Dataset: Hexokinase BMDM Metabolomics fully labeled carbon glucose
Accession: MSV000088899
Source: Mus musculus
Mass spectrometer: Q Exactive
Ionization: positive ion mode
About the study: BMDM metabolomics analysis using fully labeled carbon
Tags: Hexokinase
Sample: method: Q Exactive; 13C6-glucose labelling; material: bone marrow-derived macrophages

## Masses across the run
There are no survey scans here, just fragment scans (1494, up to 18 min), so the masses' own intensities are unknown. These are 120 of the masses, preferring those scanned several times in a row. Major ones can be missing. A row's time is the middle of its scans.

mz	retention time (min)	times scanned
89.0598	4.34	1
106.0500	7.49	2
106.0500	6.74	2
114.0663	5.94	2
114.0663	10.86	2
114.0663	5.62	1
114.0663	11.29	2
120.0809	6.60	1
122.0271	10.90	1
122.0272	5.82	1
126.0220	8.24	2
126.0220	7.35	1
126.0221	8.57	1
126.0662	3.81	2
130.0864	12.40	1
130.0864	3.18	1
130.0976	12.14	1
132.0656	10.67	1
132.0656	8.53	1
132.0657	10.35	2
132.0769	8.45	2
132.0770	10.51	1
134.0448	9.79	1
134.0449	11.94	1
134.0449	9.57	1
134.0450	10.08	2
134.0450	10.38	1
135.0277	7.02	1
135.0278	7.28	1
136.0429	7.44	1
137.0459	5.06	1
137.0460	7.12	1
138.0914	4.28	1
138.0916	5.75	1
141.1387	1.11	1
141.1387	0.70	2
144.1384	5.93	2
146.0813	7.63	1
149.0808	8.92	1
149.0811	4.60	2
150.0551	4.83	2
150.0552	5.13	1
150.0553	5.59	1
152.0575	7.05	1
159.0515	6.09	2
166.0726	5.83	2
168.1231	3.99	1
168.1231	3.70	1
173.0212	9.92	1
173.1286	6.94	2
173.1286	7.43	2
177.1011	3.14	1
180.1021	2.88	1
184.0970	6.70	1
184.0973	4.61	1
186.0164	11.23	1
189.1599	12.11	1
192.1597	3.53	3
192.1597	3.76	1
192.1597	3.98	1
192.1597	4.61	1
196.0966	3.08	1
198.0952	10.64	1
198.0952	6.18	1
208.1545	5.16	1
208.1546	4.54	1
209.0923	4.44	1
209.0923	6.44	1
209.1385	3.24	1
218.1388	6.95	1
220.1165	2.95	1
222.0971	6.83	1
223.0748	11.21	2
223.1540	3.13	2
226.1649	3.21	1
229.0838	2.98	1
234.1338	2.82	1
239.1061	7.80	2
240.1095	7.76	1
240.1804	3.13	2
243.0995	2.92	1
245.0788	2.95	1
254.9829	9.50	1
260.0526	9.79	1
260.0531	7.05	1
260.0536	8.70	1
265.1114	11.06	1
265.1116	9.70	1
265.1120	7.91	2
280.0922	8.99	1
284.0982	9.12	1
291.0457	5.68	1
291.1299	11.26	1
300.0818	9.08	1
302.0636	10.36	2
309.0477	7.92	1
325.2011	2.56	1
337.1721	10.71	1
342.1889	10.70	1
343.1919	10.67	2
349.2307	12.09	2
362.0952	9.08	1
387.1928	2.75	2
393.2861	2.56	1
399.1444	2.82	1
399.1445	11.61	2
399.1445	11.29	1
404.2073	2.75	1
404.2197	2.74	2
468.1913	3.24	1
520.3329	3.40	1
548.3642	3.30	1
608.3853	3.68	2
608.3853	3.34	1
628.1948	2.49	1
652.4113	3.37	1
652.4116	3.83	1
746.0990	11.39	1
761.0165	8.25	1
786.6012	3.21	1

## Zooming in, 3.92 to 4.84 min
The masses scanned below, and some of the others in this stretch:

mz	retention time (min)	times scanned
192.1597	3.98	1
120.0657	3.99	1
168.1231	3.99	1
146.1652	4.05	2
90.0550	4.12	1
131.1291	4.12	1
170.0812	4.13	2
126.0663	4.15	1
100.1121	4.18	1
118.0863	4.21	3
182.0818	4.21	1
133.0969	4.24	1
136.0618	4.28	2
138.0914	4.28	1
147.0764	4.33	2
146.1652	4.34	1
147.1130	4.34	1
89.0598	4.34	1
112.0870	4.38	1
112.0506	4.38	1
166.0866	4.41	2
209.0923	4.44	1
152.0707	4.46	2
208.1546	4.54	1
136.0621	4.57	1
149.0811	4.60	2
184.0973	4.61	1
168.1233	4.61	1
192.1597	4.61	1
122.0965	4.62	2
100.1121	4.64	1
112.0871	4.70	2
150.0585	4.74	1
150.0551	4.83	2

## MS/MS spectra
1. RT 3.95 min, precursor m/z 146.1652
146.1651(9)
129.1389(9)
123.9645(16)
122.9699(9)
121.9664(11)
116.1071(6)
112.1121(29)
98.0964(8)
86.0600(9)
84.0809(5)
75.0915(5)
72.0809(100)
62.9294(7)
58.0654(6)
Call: [M+H]+ of C7H19N3: spermidine, NCCCCNCCCN, or an isomer much like it.
Peak formulas, by exact mass:
- m/z 58.0654 C3H8N+ (C4H12N2 lost)
- m/z 72.0809 C4H10N+ (C3H10N2 lost)
- m/z 75.0915 C3H11N2+ (C4H9N lost)
- m/z 129.1389 C7H17N2+ (NH3 lost)
- m/z 146.1651 precursor
Structure candidates for C7H19N3 [M+H]+, most likely first:
- spermidine, NCCCCNCCCN, p=0.46
- something else, p=0.54

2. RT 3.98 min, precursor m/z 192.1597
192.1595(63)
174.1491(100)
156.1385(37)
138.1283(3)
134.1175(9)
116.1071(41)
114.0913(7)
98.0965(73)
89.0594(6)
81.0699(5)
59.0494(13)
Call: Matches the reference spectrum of Triisopropanolamine. Formula C9H21NO3, ion [M+H]+, structure CC(O)CN(CC(C)O)CC(C)O.
Peak formulas, by exact mass:
- m/z 59.0494 C3H7O+
- m/z 81.0699 C6H9+
- m/z 98.0965 C6H12N+
- m/z 114.0913 C6H12NO+
- m/z 116.1071 C6H14NO+ (C3H8O2 lost)
- m/z 138.1283 C9H16N+ (3 H2O lost)
- m/z 156.1385 C9H18NO+ (2 H2O lost)
- m/z 174.1491 C9H20NO2+ (H2O lost)
- m/z 192.1595 precursor

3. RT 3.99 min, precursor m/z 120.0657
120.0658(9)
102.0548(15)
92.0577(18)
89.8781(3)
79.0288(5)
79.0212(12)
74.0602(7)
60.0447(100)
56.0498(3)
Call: [M+H]+ of C4H9NO3; best candidate, uncertain: COC(=O)C(N)CO.
Peak formulas, by exact mass:
- m/z 60.0447 C2H6NO+ (C2H4O2 lost)
- m/z 74.0602 C3H8NO+ (CH2O2 lost)
- m/z 102.0548 C4H8NO2+ (H2O lost)
- m/z 120.0658 precursor
Structure candidates for C4H9NO3 [M+H]+, most likely first:
- COC(=O)C(N)CO, p=0.68
- something else, p=0.32

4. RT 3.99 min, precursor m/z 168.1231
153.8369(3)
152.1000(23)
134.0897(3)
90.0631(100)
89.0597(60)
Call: Composition C6H18NO4+; not identified further. Much of the strong signal is not assigned to this ion.

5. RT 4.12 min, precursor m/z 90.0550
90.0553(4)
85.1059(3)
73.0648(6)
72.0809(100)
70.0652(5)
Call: Ion formula probably C3H8NO2+. Much of the strong signal is not assigned to this ion.

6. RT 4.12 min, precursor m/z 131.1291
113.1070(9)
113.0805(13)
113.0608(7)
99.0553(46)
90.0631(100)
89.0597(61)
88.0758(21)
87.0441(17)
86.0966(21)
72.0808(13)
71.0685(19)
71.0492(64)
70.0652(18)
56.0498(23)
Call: Composition C5H15N4+; not identified further.

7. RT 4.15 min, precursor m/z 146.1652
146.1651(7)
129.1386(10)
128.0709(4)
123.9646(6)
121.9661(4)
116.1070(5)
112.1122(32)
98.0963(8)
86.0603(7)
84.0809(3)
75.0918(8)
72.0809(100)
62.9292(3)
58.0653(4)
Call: [M+H]+ of C7H19N3: spermidine, NCCCCNCCCN, or an isomer much like it.
Peak formulas, by exact mass:
- m/z 72.0809 C4H10N+ (C3H10N2 lost)
- m/z 75.0918 C3H11N2+ (C4H9N lost)
- m/z 129.1386 C7H17N2+ (NH3 lost)
- m/z 146.1651 precursor
Structure candidates for C7H19N3 [M+H]+, most likely first:
- spermidine, NCCCCNCCCN, p=0.46
- something else, p=0.54

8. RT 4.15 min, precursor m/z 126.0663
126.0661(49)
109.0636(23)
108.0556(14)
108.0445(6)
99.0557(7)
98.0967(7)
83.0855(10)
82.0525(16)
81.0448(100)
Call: [M+H]+ of C5H7N3O; best candidate, uncertain: (NE)-N-[2-(1H-imidazol-5-yl)ethylidene]hydroxylamine, ON=CCc1cnc[nH]1.
Peak formulas, by exact mass:
- m/z 81.0448 C4H5N2+ (CH3NO lost)
- m/z 99.0557 C4H7N2O+ (HCN lost)
- m/z 108.0556 C5H6N3+ (H2O lost)
- m/z 109.0636 C5H7N3+•
- m/z 126.0661 precursor
Structure candidates for C5H7N3O [M+H]+, most likely first:
- (NE)-N-[2-(1H-imidazol-5-yl)ethylidene]hydroxylamine, ON=CCc1cnc[nH]1, p=0.56
- something else, p=0.44

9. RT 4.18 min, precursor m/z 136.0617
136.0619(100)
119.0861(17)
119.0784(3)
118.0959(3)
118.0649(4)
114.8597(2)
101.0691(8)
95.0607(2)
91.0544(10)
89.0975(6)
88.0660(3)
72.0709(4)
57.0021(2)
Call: Ion formula probably C5H6N5+.

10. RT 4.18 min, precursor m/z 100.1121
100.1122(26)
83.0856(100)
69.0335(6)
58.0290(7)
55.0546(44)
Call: Composition C6H14N+; not identified further.
Peak formulas, by exact mass:
- m/z 55.0546 C4H7+ (C2H7N lost)
- m/z 83.0856 C6H11+ (NH3 lost)
- m/z 100.1122 precursor

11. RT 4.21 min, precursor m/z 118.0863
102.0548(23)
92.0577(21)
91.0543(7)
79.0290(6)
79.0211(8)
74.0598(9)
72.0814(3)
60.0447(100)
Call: Composition C5H12NO2+; not identified further.
Peak formulas, by exact mass:
- m/z 60.0447 C2H6NO+ (C3H6O lost)
- m/z 74.0598 C3H8NO+ (C2H4O lost)
- m/z 102.0548 C4H8NO2+ (CH4 lost)

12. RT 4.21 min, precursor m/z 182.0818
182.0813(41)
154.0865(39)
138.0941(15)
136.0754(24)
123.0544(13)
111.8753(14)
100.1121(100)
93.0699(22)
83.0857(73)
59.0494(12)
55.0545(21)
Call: Composition C9H12NO3+; not identified further.
Peak formulas, by exact mass:
- m/z 55.0545 C4H7+
- m/z 59.0494 C3H7O+
- m/z 83.0857 C6H11+ (C3HNO3 lost)
- m/z 93.0699 C7H9+ (C2H3NO3 lost)
- m/z 136.0754 C8H10NO+ (CH2O2 lost)
- m/z 154.0865 C8H12NO2+ (CO lost)
- m/z 182.0813 precursor
Structure candidates for C9H11NO3 [M+H]+, most likely first:
- Tyrosine, NC(Cc1ccc(O)cc1)C(=O)O, p=0.13
- CC12C(=O)N=C(O)C1C1CCC2O1, p=0.05
- something else, p=0.82

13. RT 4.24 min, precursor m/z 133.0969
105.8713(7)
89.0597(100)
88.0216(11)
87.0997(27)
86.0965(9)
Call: Low-mass fragments fit 89.0597 C4H9O2+, 86.0965 C5H12N+. Ranked ion formulas (unconfirmed): C5H13N2O2+, score 0.09. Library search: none.

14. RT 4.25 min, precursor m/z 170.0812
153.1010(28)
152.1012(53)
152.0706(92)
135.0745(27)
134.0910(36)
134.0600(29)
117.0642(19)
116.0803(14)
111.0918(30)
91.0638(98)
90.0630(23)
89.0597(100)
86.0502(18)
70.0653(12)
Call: C8H12NO3+; most likely C8H11NO3 as [M+H]+. No structure assigned.
Peak formulas, by exact mass:
- m/z 70.0653 C4H8N+
- m/z 89.0597 C4H9O2+ (C4H3NO lost)
- m/z 134.0600 C8H8NO+ (2 H2O lost)
- m/z 152.0706 C8H10NO2+ (H2O lost)
Structure candidates for C8H11NO3 [M+H]+, most likely first:
- pyridoxine, Cc1ncc(CO)c(CO)c1O, p=0.32
- 2,5-bis(hydroxymethyl)-4-methylpyridin-3-ol, Cc1c(CO)cnc(CO)c1O, p=0.04
- something else, p=0.64

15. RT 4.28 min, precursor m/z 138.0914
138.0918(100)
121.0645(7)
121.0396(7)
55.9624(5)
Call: Composition C8H12NO+; not identified further.

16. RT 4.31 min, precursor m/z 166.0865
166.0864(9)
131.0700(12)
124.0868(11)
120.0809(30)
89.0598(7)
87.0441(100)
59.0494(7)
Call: [M+H]+ of C9H11NO2; a weak lead is Phenylalanine, NC(Cc1ccccc1)C(=O)O or something close to it.
Peak formulas, by exact mass:
- m/z 59.0494 C3H7O+
- m/z 87.0441 C4H7O2+ (C5H5N lost)
- m/z 120.0809 C8H10N+ (CH2O2 lost)
- m/z 166.0864 precursor
Structure candidates for C9H11NO2 [M+H]+, most likely first:
- Phenylalanine, NC(Cc1ccccc1)C(=O)O, p=0.49
- phenyl-Alanine, CC(Nc1ccccc1)C(=O)O, p=0.05
- something else, p=0.46

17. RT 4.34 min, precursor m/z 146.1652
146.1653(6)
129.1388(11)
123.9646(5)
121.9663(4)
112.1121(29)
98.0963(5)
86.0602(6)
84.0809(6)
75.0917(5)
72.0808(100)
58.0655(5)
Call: [M+H]+, C7H19N3, NCCCCNCCCN, spermidine [level 2].
Peak formulas, by exact mass:
- m/z 58.0655 C3H8N+ (C4H12N2 lost)
- m/z 72.0808 C4H10N+ (*CCCCN)
- m/z 75.0917 C3H11N2+ (C4H9N lost)
- m/z 129.1388 C7H17N2+ (NH3 lost)
- m/z 146.1653 precursor

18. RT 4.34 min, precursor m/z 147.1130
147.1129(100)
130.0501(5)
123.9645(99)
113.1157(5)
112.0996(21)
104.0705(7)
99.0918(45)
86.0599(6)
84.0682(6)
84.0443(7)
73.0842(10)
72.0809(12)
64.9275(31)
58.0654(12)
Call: Composition C6H15N2O2+; not identified further.

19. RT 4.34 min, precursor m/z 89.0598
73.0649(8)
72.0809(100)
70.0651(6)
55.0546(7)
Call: Ion formula probably C4H9O2+. A better scan would help confirm this. Much of the strong signal is not assigned to this ion.

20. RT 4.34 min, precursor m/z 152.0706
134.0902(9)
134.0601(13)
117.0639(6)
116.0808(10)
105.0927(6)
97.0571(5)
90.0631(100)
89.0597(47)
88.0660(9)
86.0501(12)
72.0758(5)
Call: Ion formula probably C8H10NO2+. Much of the strong signal is not assigned to this ion.

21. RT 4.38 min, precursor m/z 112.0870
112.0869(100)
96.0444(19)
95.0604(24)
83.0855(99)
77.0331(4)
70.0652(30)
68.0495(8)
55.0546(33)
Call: C5H10N3+; most likely C5H9N3 as [M+H]+. No structure assigned.

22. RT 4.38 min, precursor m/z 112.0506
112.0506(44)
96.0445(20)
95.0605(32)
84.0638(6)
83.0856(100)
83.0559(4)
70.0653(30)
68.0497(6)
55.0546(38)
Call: C4H6N3O+; most likely C4H5N3O as [M+H]+. No structure assigned.

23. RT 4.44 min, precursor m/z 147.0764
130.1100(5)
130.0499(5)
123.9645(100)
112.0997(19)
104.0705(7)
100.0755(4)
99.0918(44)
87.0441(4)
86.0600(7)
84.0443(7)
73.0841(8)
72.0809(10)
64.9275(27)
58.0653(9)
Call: C5H11N2O3+; most likely C5H10N2O3 as [M+H]+. No structure assigned.

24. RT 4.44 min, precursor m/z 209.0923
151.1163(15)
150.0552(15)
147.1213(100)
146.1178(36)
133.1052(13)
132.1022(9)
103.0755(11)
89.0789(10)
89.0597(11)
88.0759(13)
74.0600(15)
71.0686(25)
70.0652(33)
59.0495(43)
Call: Ion formula probably C10H13N2O3+. This spectrum alone may not be enough to confirm it.

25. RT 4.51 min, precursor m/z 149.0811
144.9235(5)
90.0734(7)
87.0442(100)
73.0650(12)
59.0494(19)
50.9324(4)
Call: C6H13O4+; most likely C6H12O4 as [M+H]+. No structure assigned.
Peak formulas, by exact mass:
- m/z 59.0494 C3H7O+ (C3H6O3 lost)
- m/z 73.0650 C4H9O+ (C2H4O3 lost)
- m/z 87.0442 C4H7O2+ (C2H6O2 lost)

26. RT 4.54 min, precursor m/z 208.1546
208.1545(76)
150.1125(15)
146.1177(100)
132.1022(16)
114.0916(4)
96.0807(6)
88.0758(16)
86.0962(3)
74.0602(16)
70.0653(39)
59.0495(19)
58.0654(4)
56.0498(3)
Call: Composition C9H22NO4+; not identified further.
Peak formulas, by exact mass:
- m/z 59.0495 C3H7O+
- m/z 70.0653 C4H8N+
- m/z 74.0602 C3H8NO+
- m/z 88.0758 C4H10NO+
- m/z 96.0807 C6H10N+
- m/z 114.0916 C6H12NO+
- m/z 132.1022 C6H14NO2+ (C3H8O2 lost)
- m/z 146.1177 C7H16NO2+ (C2H6O2 lost)
- m/z 150.1125 C6H16NO3+ (C3H6O lost)
- m/z 208.1545 precursor
Structure candidates for C9H22NO4 [M]+, most likely first:
- tris(2-hydroxyethyl)-(2-hydroxypropyl)azanium, CC(O)C[N+](CCO)(CCO)CCO, p=0.19
- something else, p=0.81

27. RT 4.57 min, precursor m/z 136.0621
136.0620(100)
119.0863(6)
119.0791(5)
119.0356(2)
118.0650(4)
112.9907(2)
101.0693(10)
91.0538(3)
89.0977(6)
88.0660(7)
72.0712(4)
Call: Ion formula probably C5H6N5+.

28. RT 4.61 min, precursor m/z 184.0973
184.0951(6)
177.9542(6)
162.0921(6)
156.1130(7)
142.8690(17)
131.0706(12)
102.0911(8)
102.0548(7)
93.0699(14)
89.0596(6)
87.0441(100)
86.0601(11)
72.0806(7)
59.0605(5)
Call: Ion formula probably C9H14NO3+. A better scan would help confirm this.
Peak formulas, by exact mass:
- m/z 72.0806 C4H10N+
- m/z 86.0601 C4H8NO+ (C5H6O2 lost)
- m/z 87.0441 C4H7O2+ (C5H7NO lost)
- m/z 89.0596 C4H9O2+ (C5H5NO lost)
- m/z 93.0699 C7H9+ (C2H5NO3 lost)
- m/z 102.0548 C4H8NO2+ (C5H6O lost)
- m/z 102.0911 C5H12NO+ (C4H2O2 lost)
- m/z 131.0706 C6H11O3+ (C3H3N lost)
- m/z 184.0951 precursor

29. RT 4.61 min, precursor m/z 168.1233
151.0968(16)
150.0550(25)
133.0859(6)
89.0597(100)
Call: [M+NH4]+ of C6H14O4; a weak lead is Triethylene glycol, OCCOCCOCCO or something close to it. Likely class: Organooxygen compounds.
Peak formulas, by exact mass:
- m/z 89.0597 C4H9O2+
- m/z 133.0859 C6H13O3+ (H2O + NH3 lost)
- m/z 151.0968 C6H15O4+ (NH3 lost)
Structure candidates for C6H14O4 [M+NH4]+, most likely first:
- Triethylene glycol, OCCOCCOCCO, p=0.47
- something else, p=0.53

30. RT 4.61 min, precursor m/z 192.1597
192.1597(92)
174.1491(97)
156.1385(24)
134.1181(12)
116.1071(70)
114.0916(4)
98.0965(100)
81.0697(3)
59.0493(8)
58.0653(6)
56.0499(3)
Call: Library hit: Triisopropanolamine; C9H21NO3; [M+H]+; CC(O)CN(CC(C)O)CC(C)O. A positional isomer or stereoisomer could give the same spectrum.
Peak formulas, by exact mass:
- m/z 59.0493 C3H7O+
- m/z 81.0697 C6H9+
- m/z 98.0965 C6H12N+
- m/z 114.0916 C6H12NO+
- m/z 116.1071 C6H14NO+ (C3H8O2 lost)
- m/z 156.1385 C9H18NO+ (2 H2O lost)
- m/z 174.1491 C9H20NO2+ (H2O lost)
- m/z 192.1597 precursor

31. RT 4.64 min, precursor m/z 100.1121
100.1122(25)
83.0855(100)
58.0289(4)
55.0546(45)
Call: Composition C6H14N+; not identified further.
Peak formulas, by exact mass:
- m/z 55.0546 C4H7+ (C2H7N lost)
- m/z 83.0855 C6H11+ (NH3 lost)
- m/z 100.1122 precursor

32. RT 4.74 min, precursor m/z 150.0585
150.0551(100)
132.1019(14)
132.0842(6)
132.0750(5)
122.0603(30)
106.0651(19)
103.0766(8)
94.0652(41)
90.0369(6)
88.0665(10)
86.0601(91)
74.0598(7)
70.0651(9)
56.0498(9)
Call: Low-mass fragments fit 86.0601 C4H8NO+, 74.0598 C3H8NO+, 70.0651 C4H8N+, 56.0498 C3H6N+. No confident formula. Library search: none.

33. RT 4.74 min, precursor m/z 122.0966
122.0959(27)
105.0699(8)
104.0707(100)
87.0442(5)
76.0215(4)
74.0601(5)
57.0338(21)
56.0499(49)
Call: Composition C8H12N+; not identified further.

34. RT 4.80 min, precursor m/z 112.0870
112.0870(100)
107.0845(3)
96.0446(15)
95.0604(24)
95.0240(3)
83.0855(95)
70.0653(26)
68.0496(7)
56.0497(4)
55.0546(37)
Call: C5H10N3+; most likely C5H9N3 as [M+H]+. No structure assigned.

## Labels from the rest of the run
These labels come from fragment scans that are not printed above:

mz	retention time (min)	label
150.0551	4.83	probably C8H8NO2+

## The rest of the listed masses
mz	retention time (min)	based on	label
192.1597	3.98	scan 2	putatively Triisopropanolamine, C9H21NO3 [M+H]+, usually a lab contaminant
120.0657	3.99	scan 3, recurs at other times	tentatively COC(=O)C(N)CO, C4H9NO3 [M+H]+ (perhaps background, or a peak's tail)
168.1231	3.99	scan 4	probably C6H18NO4+ (the spectrum may be mixed)
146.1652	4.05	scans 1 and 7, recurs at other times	spermidine or an isomer, C7H19N3 [M+H]+ (perhaps background, or a peak's tail)
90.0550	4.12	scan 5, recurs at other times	tentatively C3H8NO2+ (the spectrum may be mixed) (perhaps background, or a peak's tail)
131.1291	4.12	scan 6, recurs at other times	probably C5H15N4+ (perhaps background, or a peak's tail)
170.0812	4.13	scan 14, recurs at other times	probably C8H11NO3 [M+H]+ (perhaps background, or a peak's tail)
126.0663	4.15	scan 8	tentatively (NE)-N-[2-(1H-imidazol-5-yl)ethylidene]hydroxylamine, C5H7N3O [M+H]+
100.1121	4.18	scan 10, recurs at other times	C6H14N+ (perhaps background, or a peak's tail)
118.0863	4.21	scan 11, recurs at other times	C5H12NO2+ (perhaps background, or a peak's tail)
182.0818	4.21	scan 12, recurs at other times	C9H12NO3+ (perhaps background, or a peak's tail)
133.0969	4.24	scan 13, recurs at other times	unlabelled (perhaps background, or a peak's tail)
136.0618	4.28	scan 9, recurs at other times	tentatively C5H6N5+ (perhaps background, or a peak's tail)
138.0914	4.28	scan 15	probably C8H12NO+
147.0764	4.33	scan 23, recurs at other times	probably C5H10N2O3 [M+H]+ (perhaps background, or a peak's tail)
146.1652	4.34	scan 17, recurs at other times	putatively spermidine, C7H19N3 [M+H]+ (perhaps background, or a peak's tail)
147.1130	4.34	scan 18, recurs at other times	probably C6H15N2O2+ (perhaps background, or a peak's tail)
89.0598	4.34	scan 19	tentatively C4H9O2+ (the spectrum may be mixed)
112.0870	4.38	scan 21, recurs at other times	probably C5H9N3 [M+H]+ (perhaps background, or a peak's tail)
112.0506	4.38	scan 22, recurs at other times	probably C4H5N3O [M+H]+ (perhaps background, or a peak's tail)
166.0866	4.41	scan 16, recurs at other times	tentatively Phenylalanine or an isomer, C9H11NO2 [M+H]+ (perhaps background, or a peak's tail)
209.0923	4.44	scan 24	tentatively C10H13N2O3+
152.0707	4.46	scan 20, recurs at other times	tentatively C8H10NO2+ (the spectrum may be mixed) (perhaps background, or a peak's tail)
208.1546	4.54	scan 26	C9H22NO4+
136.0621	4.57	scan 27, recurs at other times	tentatively C5H6N5+ (perhaps background, or a peak's tail)
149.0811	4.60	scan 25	probably C6H12O4 [M+H]+
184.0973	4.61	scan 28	tentatively C9H14NO3+
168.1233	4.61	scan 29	tentatively Triethylene glycol or an isomer, C6H14O4 [M+NH4]+, usually a lab contaminant
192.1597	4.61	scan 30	putatively Triisopropanolamine, C9H21NO3 [M+H]+, usually a lab contaminant
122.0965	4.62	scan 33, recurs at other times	probably C8H12N+ (perhaps background, or a peak's tail)
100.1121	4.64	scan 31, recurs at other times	C6H14N+ (perhaps background, or a peak's tail)
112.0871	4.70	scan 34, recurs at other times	probably C5H9N3 [M+H]+ (perhaps background, or a peak's tail)
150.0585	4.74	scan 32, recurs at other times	unlabelled (perhaps background, or a peak's tail)